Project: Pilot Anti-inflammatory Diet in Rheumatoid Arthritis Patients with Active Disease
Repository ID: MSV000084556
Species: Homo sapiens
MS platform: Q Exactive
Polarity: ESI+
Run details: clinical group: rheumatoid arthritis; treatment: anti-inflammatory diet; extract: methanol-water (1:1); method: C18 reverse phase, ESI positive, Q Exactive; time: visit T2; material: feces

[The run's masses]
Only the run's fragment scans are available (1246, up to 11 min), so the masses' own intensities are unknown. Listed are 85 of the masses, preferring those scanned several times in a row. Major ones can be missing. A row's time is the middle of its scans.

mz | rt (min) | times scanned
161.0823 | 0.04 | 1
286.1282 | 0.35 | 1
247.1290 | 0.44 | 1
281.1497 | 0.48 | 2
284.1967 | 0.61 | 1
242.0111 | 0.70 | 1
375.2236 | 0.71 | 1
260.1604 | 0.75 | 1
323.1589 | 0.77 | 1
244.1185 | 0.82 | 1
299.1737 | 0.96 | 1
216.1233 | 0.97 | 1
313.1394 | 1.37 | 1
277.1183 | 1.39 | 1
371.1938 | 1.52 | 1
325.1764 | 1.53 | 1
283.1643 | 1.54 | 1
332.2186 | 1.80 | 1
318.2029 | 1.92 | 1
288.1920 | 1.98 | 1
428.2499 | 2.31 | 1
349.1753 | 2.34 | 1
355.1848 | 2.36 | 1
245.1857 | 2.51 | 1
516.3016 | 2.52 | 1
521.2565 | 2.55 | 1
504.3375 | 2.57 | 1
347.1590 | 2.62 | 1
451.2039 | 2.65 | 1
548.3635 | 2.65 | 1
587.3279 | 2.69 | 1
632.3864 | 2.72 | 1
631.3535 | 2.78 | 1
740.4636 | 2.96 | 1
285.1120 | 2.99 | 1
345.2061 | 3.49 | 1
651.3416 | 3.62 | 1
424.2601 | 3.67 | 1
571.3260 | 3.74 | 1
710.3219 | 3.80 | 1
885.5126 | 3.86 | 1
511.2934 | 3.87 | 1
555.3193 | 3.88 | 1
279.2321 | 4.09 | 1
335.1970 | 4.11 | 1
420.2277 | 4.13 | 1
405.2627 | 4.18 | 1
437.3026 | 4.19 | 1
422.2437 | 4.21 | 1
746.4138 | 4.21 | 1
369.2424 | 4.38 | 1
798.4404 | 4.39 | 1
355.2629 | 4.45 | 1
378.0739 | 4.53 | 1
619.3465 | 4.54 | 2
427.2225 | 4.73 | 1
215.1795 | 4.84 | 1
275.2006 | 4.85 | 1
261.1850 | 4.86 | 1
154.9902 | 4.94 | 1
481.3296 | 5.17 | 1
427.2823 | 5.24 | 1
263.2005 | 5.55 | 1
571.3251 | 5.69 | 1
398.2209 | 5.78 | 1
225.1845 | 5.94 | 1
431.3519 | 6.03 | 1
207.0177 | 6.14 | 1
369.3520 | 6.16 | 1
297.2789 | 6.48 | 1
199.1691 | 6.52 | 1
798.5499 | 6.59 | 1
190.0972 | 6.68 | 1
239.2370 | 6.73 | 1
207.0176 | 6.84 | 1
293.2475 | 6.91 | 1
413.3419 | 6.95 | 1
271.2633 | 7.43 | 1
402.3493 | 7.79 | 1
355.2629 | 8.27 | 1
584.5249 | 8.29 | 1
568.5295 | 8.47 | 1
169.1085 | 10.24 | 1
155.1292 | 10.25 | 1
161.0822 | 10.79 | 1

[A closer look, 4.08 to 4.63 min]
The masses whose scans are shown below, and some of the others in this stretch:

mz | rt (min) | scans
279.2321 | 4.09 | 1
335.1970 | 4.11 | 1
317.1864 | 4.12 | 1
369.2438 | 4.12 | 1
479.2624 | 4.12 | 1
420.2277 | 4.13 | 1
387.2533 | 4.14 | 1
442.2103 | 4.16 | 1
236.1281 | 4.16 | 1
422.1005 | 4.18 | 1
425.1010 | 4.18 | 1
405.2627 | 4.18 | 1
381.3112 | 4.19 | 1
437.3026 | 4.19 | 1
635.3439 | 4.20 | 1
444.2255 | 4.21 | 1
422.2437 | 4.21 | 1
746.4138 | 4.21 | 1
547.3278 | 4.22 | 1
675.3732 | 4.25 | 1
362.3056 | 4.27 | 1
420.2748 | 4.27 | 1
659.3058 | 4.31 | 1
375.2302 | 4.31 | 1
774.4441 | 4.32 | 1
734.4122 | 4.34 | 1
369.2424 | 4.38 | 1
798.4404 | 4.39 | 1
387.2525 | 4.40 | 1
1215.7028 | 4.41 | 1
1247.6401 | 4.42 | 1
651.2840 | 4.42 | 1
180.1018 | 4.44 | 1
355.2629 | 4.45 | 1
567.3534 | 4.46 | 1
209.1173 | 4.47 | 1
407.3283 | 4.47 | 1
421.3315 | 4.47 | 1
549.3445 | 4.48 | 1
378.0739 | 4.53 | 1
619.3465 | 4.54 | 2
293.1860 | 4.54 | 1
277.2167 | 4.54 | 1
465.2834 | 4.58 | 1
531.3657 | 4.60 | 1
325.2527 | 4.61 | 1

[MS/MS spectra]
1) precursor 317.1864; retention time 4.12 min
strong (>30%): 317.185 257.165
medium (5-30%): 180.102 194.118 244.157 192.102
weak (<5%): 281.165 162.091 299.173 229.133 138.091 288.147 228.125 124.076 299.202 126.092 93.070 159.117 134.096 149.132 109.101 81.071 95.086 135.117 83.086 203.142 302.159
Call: C18H25N2O3+; most likely C18H24N2O3 as [M+H]+. No structure assigned.
Peaks:
- 138.091 C8H12NO+
- 162.091 C10H12NO+
- 180.102 C10H14NO2+
- 192.102 C11H14NO2+
- 194.118 C11H16NO2+
- 229.133 C14H17N2O+ (loss of C4H8O2)
- 257.165 C16H21N2O+ (loss of C2H4O2)
- 281.165 C18H21N2O+ (loss of 2 H2O)
- 317.185 precursor

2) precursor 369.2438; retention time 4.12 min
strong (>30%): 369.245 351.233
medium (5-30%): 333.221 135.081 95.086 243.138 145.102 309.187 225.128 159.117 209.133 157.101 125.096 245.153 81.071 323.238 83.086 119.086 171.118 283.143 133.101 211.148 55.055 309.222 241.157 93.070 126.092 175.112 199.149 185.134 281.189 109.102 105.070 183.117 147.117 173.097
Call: Tentative composition C24H33O3+. Another ion of the same compound would help confirm this.
Peaks:
- 55.055 C4H7+
- 81.071 C6H9+
- 83.086 C6H11+
- 93.070 C7H9+
- 95.086 C7H11+
- 105.070 C8H9+
- 109.102 C8H13+
- 119.086 C9H11+
- 125.096 C8H13O+
- 133.101 C10H13+
- 135.081 C9H11O+
- 145.102 C11H13+
- 147.117 C11H15+
- 157.101 C12H13+
- 159.117 C12H15+
- 171.118 C13H15+
- 173.097 C12H13O+
- 175.112 C12H15O+
- 183.117 C14H15+
- 185.134 C14H17+
- 199.149 C15H19+
- 209.133 C16H17+
- 211.148 C16H19+
- 225.128 C16H17O+
- 243.138 C16H19O2+
- 309.187 C21H25O2+ (loss of C3H8O)
- 309.222 C22H29O+ (loss of C2H4O2)
- 323.238 C23H31O+ (loss of CH2O2)
- 333.221 C24H29O+ (loss of 2 H2O)
- 351.233 C24H31O2+ (loss of H2O)
- 369.245 precursor

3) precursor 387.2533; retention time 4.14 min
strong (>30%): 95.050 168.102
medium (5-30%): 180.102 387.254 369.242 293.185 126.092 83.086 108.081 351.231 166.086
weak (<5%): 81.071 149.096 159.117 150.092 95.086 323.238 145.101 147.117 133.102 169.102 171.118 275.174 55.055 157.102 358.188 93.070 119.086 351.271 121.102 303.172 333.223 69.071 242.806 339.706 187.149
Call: Tentative composition C24H35O4+.
Peaks:
- 81.071 C6H9+
- 83.086 C6H11+
- 95.050 C6H7O+
- 95.086 C7H11+
- 145.101 C11H13+
- 147.117 C11H15+
- 149.096 C10H13O+
- 159.117 C12H15+
- 323.238 C23H31O+ (loss of CH2O2 + H2O)
- 351.231 C24H31O2+ (loss of 2 H2O)
- 369.242 C24H33O3+ (loss of H2O)
- 387.254 precursor

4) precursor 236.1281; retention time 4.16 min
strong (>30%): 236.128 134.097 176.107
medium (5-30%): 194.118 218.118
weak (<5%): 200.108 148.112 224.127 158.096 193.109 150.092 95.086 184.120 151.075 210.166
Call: Composition C13H18NO3+; not identified further.
Peaks:
- 134.097 C9H12N+
- 148.112 C10H14N+ (loss of C3H4O3)
- 176.107 C11H14NO+ (loss of C2H4O2)
- 194.118 C11H16NO2+ (loss of C2H2O)
- 200.108 C13H14NO+ (loss of 2 H2O)
- 218.118 C13H16NO2+ (loss of H2O)
- 236.128 precursor

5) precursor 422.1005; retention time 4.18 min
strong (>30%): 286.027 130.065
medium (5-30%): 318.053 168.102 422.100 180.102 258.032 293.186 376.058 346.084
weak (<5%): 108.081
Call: Formula C20H20ClNO7, ion [M+H]+. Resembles O-Des[2-aminoethyl]-O-carboxymethyl dehydroamlodipine (CCOC(=O)c1c(COCC(=O)O)nc(C)c(C(=O)OC)c1-c1ccccc1Cl) but not peak for peak; possibly an isomer.
Peaks:
- 286.027 C15H9ClNO3+
- 318.053 C16H13ClNO4+
- 346.084 C18H17ClNO4+ (loss of C2H4O3)
- 376.058 C18H15ClNO6+ (loss of C2H6O)
- 422.100 precursor

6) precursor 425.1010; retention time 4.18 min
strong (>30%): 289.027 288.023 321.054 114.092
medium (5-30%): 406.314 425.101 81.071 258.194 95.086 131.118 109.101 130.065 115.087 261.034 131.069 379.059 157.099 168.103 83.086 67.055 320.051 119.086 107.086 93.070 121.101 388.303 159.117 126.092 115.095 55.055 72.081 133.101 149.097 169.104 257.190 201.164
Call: Neutral losses: C2H6O to 379.059. Fragments with one fitting formula: 168.103 C9H14NO2+, 159.117 C12H15+, 149.097 C10H13O+, 133.101 C10H13+, 131.118 C6H15N2O+, 130.065 C9H8N+, 126.092 C7H12NO+, 121.101 C9H13+, 119.086 C9H11+, 115.087 C5H11N2O+, 114.092 C6H12NO+, 109.101 C8H13+, 107.086 C8H11+, 95.086 C7H11+, 93.070 C7H9+, 83.086 C6H11+, 81.071 C6H9+, 72.081 C4H10N+, 67.055 C5H7+.

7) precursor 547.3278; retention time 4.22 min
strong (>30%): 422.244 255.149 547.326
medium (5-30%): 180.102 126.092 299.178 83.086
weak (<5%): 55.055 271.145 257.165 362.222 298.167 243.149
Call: C32H43N4O4+; most likely C32H42N4O4 as [M+H]+. No structure assigned.
Peaks:
- 55.055 C4H7+
- 83.086 C6H11+
- 126.092 C7H12NO+
- 180.102 C10H14NO2+
- 255.149 C16H19N2O+
- 271.145 C16H19N2O2+
- 422.244 C25H32N3O3+
- 547.326 precursor

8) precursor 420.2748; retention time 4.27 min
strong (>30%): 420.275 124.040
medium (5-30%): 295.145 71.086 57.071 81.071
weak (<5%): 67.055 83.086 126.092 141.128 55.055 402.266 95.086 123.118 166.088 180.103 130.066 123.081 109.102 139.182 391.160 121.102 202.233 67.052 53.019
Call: Tentative composition C24H38NO5+.
Peaks:
- 55.055 C4H7+
- 57.071 C4H9+
- 67.055 C5H7+
- 71.086 C5H11+
- 81.071 C6H9+
- 83.086 C6H11+
- 95.086 C7H11+
- 123.118 C9H15+
- 124.040 C6H6NO2+
- 126.092 C7H12NO+
- 130.066 C9H8N+
- 141.128 C9H17O+
- 166.088 C9H12NO2+
- 180.103 C10H14NO2+
- 402.266 C24H36NO4+ (loss of H2O)
- 420.275 precursor

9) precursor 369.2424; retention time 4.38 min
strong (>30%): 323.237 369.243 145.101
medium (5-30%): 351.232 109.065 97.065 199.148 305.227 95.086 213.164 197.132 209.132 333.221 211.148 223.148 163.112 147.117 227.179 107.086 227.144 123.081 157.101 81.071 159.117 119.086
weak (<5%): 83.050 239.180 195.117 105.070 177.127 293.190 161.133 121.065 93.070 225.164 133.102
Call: Composition C24H33O3+; not identified further. Class: Steroids and steroid derivatives.
Peaks:
- 81.071 C6H9+
- 83.050 C5H7O+
- 93.070 C7H9+
- 95.086 C7H11+
- 97.065 C6H9O+
- 105.070 C8H9+
- 107.086 C8H11+
- 109.065 C7H9O+
- 119.086 C9H11+
- 121.065 C8H9O+
- 123.081 C8H11O+
- 145.101 C11H13+
- 147.117 C11H15+
- 157.101 C12H13+
- 159.117 C12H15+
- 161.133 C12H17+
- 163.112 C11H15O+
- 177.127 C12H17O+
- 195.117 C15H15+
- 197.132 C15H17+
- 199.148 C15H19+
- 209.132 C16H17+
- 211.148 C16H19+
- 213.164 C16H21+
- 223.148 C17H19+
- 227.144 C16H19O+
- 239.180 C18H23+
- 293.190 C21H25O+ (loss of C3H8O2)
- 305.227 C23H29+ (loss of CH2O2 + H2O)
- 323.237 C23H31O+ (loss of CH2O2)
- 333.221 C24H29O+ (loss of 2 H2O)
- 351.232 C24H31O2+ (loss of H2O)
- 369.243 precursor

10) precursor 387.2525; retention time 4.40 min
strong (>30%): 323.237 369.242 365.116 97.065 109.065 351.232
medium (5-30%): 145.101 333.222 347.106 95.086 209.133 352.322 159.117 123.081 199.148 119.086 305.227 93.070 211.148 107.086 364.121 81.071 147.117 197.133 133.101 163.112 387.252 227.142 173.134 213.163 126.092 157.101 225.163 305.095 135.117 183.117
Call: C24H35O4+; most likely C24H34O4 as [M+H]+. No structure assigned. Class: Steroids and steroid derivatives.
Peaks:
- 81.071 C6H9+
- 93.070 C7H9+
- 95.086 C7H11+
- 97.065 C6H9O+
- 107.086 C8H11+
- 109.065 C7H9O+
- 119.086 C9H11+
- 123.081 C8H11O+
- 133.101 C10H13+
- 135.117 C10H15+
- 145.101 C11H13+
- 147.117 C11H15+
- 157.101 C12H13+
- 159.117 C12H15+
- 163.112 C11H15O+
- 173.134 C13H17+
- 183.117 C14H15+
- 197.133 C15H17+
- 199.148 C15H19+
- 209.133 C16H17+
- 211.148 C16H19+
- 305.227 C23H29+
- 323.237 C23H31O+ (loss of CH2O2 + H2O)
- 333.222 C24H29O+ (loss of 3 H2O)
- 351.232 C24H31O2+ (loss of 2 H2O)
- 369.242 C24H33O3+ (loss of H2O)
- 387.252 precursor
Structure candidates for C24H34O4 [M+H]+, most likely first:
- 3,12-Dioxochol-4-en-24-oic Acid, CC(CCC(=O)O)C1CCC2C3CCC4=CC(=O)CCC4(C)C3CC(=O)C12C 0.39
- not listed 0.61

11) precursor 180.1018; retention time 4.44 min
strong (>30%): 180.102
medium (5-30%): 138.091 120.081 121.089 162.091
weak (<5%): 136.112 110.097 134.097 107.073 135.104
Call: Composition C10H14NO2+; not identified further.
Peaks:
- 110.097 C7H12N+ (loss of C3H2O2)
- 120.081 C8H10N+ (loss of C2H4O2)
- 121.089 C8H11N+•
- 134.097 C9H12N+ (loss of CH2O2)
- 136.112 C9H14N+ (loss of CO2)
- 138.091 C8H12NO+ (loss of C2H2O)
- 162.091 C10H12NO+ (loss of H2O)
- 180.102 precursor

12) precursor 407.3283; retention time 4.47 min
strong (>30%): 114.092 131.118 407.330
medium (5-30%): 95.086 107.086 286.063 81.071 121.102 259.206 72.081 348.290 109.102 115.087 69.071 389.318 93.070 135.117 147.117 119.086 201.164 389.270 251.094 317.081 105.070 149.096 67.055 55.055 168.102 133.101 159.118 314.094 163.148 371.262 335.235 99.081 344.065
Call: Composition C24H43N2O3+; not identified further.
Peaks:
- 55.055 C4H7+
- 67.055 C5H7+
- 69.071 C5H9+
- 72.081 C4H10N+
- 81.071 C6H9+
- 93.070 C7H9+
- 95.086 C7H11+
- 99.081 C6H11O+
- 105.070 C8H9+
- 107.086 C8H11+
- 109.102 C8H13+
- 114.092 C6H12NO+
- 115.087 C5H11N2O+
- 119.086 C9H11+
- 121.102 C9H13+
- 131.118 C6H15N2O+
- 133.101 C10H13+
- 135.117 C10H15+
- 147.117 C11H15+
- 149.096 C10H13O+
- 159.118 C12H15+
- 163.148 C12H19+
- 168.102 C9H14NO2+
- 201.164 C15H21+
- 259.206 C18H27O+
- 348.290 C22H38NO2+ (loss of C2H5NO)
- 389.318 C24H41N2O2+ (loss of H2O)
- 407.330 precursor

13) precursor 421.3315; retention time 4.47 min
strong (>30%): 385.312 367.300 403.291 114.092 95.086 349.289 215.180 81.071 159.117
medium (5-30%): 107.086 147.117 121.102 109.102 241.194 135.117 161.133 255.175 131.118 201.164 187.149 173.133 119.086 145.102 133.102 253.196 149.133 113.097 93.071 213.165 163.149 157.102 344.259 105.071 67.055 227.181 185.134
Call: Composition C26H45O4+; not identified further.
Peaks:
- 67.055 C5H7+
- 81.071 C6H9+
- 93.071 C7H9+
- 95.086 C7H11+
- 105.071 C8H9+
- 107.086 C8H11+
- 109.102 C8H13+
- 113.097 C7H13O+
- 119.086 C9H11+
- 121.102 C9H13+
- 133.102 C10H13+
- 135.117 C10H15+
- 145.102 C11H13+
- 147.117 C11H15+
- 149.133 C11H17+
- 157.102 C12H13+
- 159.117 C12H15+
- 161.133 C12H17+
- 163.149 C12H19+
- 173.133 C13H17+
- 185.134 C14H17+
- 187.149 C14H19+
- 201.164 C15H21+
- 213.165 C16H21+
- 215.180 C16H23+
- 349.289 C26H37+
- 367.300 C26H39O+ (loss of 3 H2O)
- 385.312 C26H41O2+ (loss of 2 H2O)

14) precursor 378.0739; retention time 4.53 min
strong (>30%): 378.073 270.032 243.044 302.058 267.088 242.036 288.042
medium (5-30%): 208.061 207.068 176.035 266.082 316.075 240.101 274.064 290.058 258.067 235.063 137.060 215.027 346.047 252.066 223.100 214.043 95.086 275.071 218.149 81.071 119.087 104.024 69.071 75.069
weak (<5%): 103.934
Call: Tentative composition C18H17ClNO6+.
Peaks:
- 69.071 C5H9+
- 81.071 C6H9+
- 95.086 C7H11+
- 137.060 C8H9O2+
- 176.035 C9H6NO3+
- 207.068 C14H9NO+•
- 208.061 C10H10NO4+
- 214.043 C13H9ClN+
- 215.027 C13H8ClO+
- 223.100 C15H13NO+•
- 235.063 C15H9NO2+•
- 252.066 C15H10NO3+
- 266.082 C16H12NO3+
- 267.088 C13H15O6+
- 270.032 C15H9ClNO2+
- 274.064 C15H13ClNO2+
- 275.071 C18H11O3+
- 288.042 C15H11ClNO3+ (loss of C3H6O3)
- 290.058 C15H13ClNO3+ (loss of C3H4O3)
- 302.058 C16H13ClNO3+ (loss of C2H4O3)
- 316.075 C17H15ClNO3+ (loss of CH2O3)
- 378.073 precursor

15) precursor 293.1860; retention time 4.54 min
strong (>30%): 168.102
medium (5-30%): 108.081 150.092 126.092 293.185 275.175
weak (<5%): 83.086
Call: Composition C16H25N2O3+; not identified further.
Peaks:
- 108.081 C7H10N+
- 126.092 C7H12NO+
- 150.092 C9H12NO+
- 168.102 C9H14NO2+
- 275.175 C16H23N2O2+ (loss of H2O)
- 293.185 precursor

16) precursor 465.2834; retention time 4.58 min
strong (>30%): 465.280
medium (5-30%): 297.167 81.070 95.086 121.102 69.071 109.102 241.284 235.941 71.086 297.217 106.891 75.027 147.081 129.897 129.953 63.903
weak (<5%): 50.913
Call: Fragments with one fitting formula: 121.102 C9H13+, 109.102 C8H13+, 95.086 C7H11+, 81.070 C6H9+, 71.086 C5H11+.

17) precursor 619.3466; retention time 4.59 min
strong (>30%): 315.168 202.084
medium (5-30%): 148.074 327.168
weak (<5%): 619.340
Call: Likely Stercobilinogen, CCC1C(=O)NC(Cc2[nH]c(Cc3[nH]c(CC4NC(=O)C(C)C4CC)c(C)c3CCC(=O)O)c(CCC(=O)O)c2C)C1C (C33H48N4O6, [M+Na]+).
Peaks:
- 148.074 C7H11NNaO+
- 202.084 C10H13NNaO2+
Structure candidates for C33H48N4O6 [M+Na]+, most likely first:
- Stercobilinogen, CCC1C(=O)NC(Cc2[nH]c(Cc3[nH]c(CC4NC(=O)C(C)C4CC)c(C)c3CCC(=O)O)c(CCC(=O)O)c2C)C1C 0.77
- not listed 0.23

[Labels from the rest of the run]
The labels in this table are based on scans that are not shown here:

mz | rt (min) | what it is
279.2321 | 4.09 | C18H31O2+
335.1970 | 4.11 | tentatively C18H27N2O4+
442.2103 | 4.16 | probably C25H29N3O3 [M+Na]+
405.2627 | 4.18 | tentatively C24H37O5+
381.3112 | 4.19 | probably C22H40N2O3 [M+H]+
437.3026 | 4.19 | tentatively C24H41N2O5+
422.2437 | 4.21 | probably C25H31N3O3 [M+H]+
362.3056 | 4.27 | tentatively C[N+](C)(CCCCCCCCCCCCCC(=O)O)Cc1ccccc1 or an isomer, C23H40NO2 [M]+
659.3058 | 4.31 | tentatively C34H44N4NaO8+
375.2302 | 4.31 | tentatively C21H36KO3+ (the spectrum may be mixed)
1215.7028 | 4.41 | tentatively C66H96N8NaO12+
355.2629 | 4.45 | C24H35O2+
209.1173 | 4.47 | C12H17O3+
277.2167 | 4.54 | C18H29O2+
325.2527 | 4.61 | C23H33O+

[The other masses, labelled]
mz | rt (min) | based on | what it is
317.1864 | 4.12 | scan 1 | probably C18H24N2O3 [M+H]+
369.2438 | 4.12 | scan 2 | tentatively C24H33O3+
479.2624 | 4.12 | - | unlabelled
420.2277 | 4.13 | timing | probably [M+H]+ of the molecule that gives 442.2103 (C25H29N3O3)
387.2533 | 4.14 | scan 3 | tentatively C24H35O4+
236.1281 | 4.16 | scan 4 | C13H18NO3+
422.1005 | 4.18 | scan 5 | tentatively O-Des[2-aminoethyl]-O-carboxymethyl dehydroamlodipine or an isomer, C20H20ClNO7 [M+H]+
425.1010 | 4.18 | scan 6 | unlabelled
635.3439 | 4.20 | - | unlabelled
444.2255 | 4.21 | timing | probably [M+Na]+ of the molecule that gives 422.2437 (C25H31N3O3)
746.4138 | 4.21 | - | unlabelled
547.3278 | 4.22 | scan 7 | probably C32H42N4O4 [M+H]+
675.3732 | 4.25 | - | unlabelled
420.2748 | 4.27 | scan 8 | tentatively C24H38NO5+
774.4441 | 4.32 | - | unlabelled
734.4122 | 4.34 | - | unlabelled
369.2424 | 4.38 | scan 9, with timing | probably [M+H-H2O]+ of the molecule that gives 387.2525 (C24H34O4)
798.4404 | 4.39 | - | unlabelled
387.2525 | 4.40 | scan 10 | probably C24H34O4 [M+H]+
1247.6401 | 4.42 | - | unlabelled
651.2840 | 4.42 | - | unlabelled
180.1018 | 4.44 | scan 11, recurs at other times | C10H14NO2+ (perhaps background, or a peak's tail)
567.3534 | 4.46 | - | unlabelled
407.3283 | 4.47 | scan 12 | C24H43N2O3+
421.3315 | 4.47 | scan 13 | C26H45O4+
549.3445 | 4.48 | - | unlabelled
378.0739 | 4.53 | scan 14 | tentatively C18H17ClNO6+
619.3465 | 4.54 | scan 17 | likely Stercobilinogen, C33H48N4O6 [M+Na]+
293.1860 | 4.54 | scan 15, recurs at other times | C16H25N2O3+ (perhaps background, or a peak's tail)
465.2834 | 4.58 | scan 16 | unlabelled
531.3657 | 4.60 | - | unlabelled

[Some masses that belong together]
- At 4.16 min, 2 masses probably come from one molecule, C25H29N3O3: 442.2103 [M+Na]+ and 420.2277 [M+H]+.
- At 4.21 min, 2 masses probably come from one molecule, C25H31N3O3: 422.2437 [M+H]+ and 444.2255 [M+Na]+.
- At 4.40 min, 2 masses probably come from one molecule, C24H34O4: 387.2525 [M+H]+ and 369.2424 [M+H-H2O]+.